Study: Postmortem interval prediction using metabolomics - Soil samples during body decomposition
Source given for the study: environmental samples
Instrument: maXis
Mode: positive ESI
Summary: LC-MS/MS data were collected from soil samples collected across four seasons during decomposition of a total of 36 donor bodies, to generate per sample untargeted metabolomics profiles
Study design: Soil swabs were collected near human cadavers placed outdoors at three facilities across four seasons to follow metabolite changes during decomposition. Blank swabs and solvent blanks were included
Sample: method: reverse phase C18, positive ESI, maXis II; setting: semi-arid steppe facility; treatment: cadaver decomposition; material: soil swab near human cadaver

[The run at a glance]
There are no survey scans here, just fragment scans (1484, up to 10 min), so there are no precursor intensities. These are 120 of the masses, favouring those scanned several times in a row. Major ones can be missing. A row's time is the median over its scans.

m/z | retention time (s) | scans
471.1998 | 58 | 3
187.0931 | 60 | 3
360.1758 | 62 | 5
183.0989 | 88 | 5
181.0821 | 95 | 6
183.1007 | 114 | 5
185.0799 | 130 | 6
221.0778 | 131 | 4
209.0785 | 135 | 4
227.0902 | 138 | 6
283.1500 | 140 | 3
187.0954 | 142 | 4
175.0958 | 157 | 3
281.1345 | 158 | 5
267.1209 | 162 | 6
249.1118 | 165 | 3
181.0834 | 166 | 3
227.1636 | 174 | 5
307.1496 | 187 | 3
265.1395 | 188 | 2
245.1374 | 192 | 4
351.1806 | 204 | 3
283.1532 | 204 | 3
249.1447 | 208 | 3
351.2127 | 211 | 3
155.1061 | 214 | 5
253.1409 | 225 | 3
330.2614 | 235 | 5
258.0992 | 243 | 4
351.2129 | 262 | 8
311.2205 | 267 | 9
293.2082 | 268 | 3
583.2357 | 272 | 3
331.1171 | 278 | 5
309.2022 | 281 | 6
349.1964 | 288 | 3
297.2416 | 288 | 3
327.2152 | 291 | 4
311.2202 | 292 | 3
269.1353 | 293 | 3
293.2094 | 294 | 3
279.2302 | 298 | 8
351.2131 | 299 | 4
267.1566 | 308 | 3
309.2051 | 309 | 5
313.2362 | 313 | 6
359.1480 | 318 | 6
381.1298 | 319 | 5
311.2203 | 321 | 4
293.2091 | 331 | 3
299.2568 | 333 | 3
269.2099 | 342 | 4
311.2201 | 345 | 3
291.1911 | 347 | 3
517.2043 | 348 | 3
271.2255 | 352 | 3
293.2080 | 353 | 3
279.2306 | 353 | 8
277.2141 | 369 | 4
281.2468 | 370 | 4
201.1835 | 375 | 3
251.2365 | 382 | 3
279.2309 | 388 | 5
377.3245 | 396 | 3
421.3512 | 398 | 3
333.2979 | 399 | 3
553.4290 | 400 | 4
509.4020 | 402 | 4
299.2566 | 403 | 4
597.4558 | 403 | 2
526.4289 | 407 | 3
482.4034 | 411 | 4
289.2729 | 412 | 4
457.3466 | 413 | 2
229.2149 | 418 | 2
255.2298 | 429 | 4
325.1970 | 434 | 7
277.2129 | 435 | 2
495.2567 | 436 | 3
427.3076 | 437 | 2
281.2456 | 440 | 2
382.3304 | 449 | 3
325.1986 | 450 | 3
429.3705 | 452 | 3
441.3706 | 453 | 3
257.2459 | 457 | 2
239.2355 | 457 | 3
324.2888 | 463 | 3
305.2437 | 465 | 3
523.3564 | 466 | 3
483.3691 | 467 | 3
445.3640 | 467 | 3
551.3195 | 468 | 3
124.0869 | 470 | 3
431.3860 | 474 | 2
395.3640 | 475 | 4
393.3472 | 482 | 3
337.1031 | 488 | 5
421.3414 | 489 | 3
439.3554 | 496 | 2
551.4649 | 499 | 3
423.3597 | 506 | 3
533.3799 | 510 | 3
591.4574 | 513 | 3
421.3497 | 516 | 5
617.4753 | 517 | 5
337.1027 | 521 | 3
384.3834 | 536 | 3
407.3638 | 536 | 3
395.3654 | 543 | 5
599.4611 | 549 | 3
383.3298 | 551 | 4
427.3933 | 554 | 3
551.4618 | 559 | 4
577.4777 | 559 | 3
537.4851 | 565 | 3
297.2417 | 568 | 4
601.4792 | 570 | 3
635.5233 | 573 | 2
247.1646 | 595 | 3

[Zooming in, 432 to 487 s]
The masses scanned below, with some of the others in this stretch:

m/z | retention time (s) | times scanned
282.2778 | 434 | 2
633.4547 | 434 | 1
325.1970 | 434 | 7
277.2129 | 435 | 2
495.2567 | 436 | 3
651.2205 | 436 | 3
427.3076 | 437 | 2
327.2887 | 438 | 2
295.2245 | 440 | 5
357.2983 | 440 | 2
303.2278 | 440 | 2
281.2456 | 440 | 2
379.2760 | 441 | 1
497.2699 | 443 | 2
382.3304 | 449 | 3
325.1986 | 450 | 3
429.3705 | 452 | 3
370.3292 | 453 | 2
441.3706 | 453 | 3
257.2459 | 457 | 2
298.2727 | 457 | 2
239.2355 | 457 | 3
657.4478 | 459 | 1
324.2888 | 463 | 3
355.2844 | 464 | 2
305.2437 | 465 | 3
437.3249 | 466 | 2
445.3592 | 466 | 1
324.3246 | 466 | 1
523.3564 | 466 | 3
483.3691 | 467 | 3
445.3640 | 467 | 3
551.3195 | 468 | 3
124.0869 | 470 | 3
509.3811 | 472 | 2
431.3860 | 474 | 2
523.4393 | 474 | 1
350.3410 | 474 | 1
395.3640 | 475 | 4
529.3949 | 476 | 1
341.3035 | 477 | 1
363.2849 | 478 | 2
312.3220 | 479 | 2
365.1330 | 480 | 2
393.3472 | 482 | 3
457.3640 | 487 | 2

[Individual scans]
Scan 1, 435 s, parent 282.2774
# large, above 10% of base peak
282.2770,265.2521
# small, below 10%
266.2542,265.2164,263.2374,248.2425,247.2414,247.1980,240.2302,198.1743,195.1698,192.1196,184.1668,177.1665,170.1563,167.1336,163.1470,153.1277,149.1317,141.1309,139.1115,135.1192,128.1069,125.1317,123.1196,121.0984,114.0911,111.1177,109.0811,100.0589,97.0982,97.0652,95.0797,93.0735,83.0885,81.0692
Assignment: Likely the lipid FA 18:1 amide (C18H35NO, [M+H]+).
Fragment ions:
  81.0692 = C6H9+
  97.0652 = C6H9O+
  111.1177 = C8H15+
  114.0911 = C6H12NO+
  125.1317 = C9H17+
  128.1069 = C7H14NO+
  139.1115 = C9H15O+
  149.1317 = C11H17+
  153.1277 = C10H17O+
  240.2302 = C15H30NO+ loss of C3H6
  247.2414 = C18H31+ loss of H2O + NH3
  265.2521 = C18H33O+ loss of NH3
  282.2770 = precursor

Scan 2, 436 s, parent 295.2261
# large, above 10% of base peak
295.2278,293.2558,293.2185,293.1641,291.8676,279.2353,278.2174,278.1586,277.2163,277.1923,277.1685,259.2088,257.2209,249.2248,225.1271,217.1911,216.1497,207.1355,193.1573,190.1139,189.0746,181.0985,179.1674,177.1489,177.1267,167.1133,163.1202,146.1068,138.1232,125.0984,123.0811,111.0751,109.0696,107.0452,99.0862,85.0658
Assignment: Tentative composition C18H31O3+. Some main peaks are unassigned, so the spectrum may be mixed.

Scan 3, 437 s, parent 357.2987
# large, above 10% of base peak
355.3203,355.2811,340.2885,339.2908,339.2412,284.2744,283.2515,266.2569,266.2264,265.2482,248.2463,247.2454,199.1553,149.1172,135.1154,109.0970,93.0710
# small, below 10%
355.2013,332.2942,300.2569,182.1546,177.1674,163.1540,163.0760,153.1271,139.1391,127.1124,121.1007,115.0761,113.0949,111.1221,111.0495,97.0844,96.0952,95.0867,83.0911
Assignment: Composition C21H41O4+; not identified further. Some main peaks are unassigned, so the spectrum may be mixed.

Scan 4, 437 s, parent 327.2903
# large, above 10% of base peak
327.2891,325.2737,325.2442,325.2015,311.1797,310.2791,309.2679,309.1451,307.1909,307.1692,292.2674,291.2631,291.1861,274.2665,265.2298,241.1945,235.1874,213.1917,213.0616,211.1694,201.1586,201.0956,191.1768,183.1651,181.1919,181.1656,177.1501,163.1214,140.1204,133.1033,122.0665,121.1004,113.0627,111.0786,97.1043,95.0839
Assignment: Tentative composition C20H39O3+. This ion alone may not settle the call. Some main peaks are unassigned, so the spectrum may be mixed.

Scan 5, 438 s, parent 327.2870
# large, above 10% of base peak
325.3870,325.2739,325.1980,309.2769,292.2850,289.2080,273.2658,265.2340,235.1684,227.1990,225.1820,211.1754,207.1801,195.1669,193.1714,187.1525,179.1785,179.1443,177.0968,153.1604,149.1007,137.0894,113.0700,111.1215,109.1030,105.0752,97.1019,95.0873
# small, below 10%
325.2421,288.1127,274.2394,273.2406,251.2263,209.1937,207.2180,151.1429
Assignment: Tentative composition C20H39O3+. This ion alone may not settle the call. Some main peaks are unassigned, so the spectrum may be mixed.

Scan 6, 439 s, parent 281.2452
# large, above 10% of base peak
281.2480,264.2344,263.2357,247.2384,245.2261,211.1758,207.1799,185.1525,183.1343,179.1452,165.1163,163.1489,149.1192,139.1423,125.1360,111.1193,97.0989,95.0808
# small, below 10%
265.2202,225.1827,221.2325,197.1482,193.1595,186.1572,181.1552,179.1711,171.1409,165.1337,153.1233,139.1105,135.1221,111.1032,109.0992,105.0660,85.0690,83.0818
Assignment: Composition C18H33O2+; not identified further. Some main peaks are unassigned, so the spectrum may be mixed.

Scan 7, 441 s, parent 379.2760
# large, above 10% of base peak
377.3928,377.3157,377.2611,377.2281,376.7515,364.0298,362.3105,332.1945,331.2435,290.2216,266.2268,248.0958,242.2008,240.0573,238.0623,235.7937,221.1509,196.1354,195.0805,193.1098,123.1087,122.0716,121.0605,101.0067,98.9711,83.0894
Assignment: Tentative composition C21H40NaO4+. This ion alone may not settle the call.

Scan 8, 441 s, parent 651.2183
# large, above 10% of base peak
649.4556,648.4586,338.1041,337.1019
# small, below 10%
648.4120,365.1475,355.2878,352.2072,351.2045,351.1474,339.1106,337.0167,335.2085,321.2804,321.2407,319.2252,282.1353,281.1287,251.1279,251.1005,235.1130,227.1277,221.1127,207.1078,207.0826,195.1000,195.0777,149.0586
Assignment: Tentative composition C36H36NaO10+.
Fragment ions:
  221.1127 = C11H18NaO3+

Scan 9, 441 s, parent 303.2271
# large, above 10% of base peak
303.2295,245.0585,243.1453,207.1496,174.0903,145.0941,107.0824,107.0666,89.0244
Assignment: Composition C18H32NaO2+; not identified further. This ion alone may not settle the call.

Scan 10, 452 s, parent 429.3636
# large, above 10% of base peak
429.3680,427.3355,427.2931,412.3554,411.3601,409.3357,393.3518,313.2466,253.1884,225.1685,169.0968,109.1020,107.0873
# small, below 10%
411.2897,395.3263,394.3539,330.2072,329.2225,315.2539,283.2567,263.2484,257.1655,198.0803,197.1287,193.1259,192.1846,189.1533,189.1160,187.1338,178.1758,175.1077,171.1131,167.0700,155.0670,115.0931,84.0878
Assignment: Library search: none. No confident formula. Small ions: 109.1020 C8H13+, 107.0873 C8H11+.

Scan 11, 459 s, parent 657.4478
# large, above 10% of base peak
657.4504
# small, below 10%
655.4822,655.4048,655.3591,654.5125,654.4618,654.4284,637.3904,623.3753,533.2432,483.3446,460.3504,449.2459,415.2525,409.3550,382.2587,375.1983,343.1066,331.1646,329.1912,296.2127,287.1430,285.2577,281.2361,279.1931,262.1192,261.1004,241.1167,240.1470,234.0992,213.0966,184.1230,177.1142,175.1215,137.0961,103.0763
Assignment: Tentative composition C34H66NaO10+. This ion alone may not settle the call.

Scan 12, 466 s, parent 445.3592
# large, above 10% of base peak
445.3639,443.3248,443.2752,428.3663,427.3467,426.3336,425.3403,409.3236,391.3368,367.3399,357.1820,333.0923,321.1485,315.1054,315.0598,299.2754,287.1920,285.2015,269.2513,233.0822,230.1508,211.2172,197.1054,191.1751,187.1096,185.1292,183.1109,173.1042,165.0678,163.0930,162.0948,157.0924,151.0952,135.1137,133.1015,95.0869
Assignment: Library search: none. No confident formula. Neutral losses: H2O to 427.3467. Small ions: 95.0869 C7H11+.

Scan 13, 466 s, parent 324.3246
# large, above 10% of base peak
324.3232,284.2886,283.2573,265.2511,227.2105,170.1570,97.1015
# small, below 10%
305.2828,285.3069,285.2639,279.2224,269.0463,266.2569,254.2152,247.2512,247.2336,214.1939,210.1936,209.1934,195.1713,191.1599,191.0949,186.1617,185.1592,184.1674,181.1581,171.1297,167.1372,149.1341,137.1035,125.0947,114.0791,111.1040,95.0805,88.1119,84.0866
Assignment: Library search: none. No confident formula. Neutral losses: C3H9N to 265.2511. Small ions: 97.1015 C7H13+, 88.1119 C5H14N+.

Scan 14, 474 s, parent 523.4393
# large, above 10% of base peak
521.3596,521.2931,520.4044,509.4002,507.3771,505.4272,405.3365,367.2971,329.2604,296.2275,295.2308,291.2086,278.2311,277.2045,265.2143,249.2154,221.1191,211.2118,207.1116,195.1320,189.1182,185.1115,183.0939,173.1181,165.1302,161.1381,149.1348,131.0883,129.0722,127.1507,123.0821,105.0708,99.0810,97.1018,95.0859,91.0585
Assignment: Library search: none. No confident formula. Neutral losses: H2O to 505.4272. Small ions: 123.0821 C8H11O+, 97.1018 C7H13+.

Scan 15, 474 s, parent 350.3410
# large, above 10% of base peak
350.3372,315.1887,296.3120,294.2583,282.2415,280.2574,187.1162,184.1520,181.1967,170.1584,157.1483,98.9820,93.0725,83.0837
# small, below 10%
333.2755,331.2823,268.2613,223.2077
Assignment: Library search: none. No confident formula. Neutral losses: 3 H2O to 296.3120. Small ions: 83.0837 C6H11+.

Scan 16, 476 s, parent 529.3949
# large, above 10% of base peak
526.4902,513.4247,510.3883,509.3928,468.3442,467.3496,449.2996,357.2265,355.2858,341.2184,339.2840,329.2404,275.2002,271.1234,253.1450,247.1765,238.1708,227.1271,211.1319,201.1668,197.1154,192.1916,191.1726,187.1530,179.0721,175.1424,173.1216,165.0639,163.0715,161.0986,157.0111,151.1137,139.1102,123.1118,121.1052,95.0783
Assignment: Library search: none. No confident formula. Neutral losses: HF to 509.3928.

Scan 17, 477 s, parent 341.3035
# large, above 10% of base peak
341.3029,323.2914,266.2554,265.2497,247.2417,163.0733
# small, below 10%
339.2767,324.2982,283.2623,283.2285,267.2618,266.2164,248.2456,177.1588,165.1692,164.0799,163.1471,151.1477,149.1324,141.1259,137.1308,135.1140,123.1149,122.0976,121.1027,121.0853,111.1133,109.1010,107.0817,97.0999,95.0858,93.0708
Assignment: Ion C21H41O3+, likely [M+H]+ of C21H40O3; structure open.
Fragment ions:
  95.0858 = C7H11+
  97.0999 = C7H13+
  121.1027 = C9H13+
  247.2417 = C18H31+
  265.2497 = C18H33O+ loss of C3H8O2
  283.2623 = C18H35O2+ loss of C3H6O
  323.2914 = C21H39O2+ loss of H2O
  341.3029 = precursor

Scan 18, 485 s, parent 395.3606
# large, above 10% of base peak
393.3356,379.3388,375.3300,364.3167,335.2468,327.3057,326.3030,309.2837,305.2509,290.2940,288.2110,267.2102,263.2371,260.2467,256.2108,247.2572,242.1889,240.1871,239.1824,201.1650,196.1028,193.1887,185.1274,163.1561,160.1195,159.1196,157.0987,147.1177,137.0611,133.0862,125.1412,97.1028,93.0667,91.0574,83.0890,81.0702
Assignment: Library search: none. No confident formula. Neutral losses: CH5N to 364.3167. Small ions: 163.1561 C6H19N4O+, 97.1028 C7H13+.

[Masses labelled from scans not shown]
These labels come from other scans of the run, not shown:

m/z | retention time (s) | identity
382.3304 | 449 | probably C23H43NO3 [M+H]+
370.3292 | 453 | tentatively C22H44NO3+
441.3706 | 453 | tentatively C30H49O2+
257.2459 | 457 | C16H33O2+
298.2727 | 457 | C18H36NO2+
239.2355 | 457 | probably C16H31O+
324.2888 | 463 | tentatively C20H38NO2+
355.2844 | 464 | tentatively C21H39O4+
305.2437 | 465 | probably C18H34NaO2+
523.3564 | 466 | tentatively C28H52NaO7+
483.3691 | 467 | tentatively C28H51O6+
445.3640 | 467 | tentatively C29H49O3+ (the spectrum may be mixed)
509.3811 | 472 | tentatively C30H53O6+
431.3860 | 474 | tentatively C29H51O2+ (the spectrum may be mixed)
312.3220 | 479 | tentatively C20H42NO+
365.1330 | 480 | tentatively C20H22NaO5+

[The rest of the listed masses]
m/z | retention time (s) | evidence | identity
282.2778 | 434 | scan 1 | likely FA 18:1 amide, C18H35NO [M+H]+, usually a lab contaminant
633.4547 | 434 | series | likely a PEG-type polymer or detergent, in a series 44.026 Da apart in neutral mass
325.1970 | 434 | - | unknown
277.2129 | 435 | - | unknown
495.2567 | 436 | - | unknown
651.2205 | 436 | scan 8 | tentatively C36H36NaO10+
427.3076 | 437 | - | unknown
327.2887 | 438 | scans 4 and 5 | tentatively C20H39O3+ (the spectrum may be mixed)
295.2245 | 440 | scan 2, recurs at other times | tentatively C18H31O3+ (the spectrum may be mixed) (perhaps background, or a peak's tail)
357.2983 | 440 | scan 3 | probably C21H41O4+ (the spectrum may be mixed)
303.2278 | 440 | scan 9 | probably C18H32NaO2+
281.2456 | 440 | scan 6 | probably C18H33O2+ (the spectrum may be mixed)
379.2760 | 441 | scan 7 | tentatively C21H40NaO4+
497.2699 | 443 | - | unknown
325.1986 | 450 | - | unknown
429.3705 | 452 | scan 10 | unknown
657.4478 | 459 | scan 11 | tentatively C34H66NaO10+
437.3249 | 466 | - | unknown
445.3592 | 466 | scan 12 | unknown
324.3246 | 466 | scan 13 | unknown
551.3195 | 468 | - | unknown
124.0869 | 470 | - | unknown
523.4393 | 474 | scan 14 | unknown
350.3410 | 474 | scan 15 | unknown
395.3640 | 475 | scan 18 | unknown
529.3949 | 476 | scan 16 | unknown
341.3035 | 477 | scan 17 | probably C21H40O3 [M+H]+
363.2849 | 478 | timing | probably [M+Na]+ of the molecule that gives 341.3035 (C21H40O3)
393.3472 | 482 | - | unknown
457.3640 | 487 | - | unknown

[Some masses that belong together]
- At 477 s, 2 masses probably come from one molecule, C21H40O3: 341.3035 [M+H]+ and 363.2849 [M+Na]+.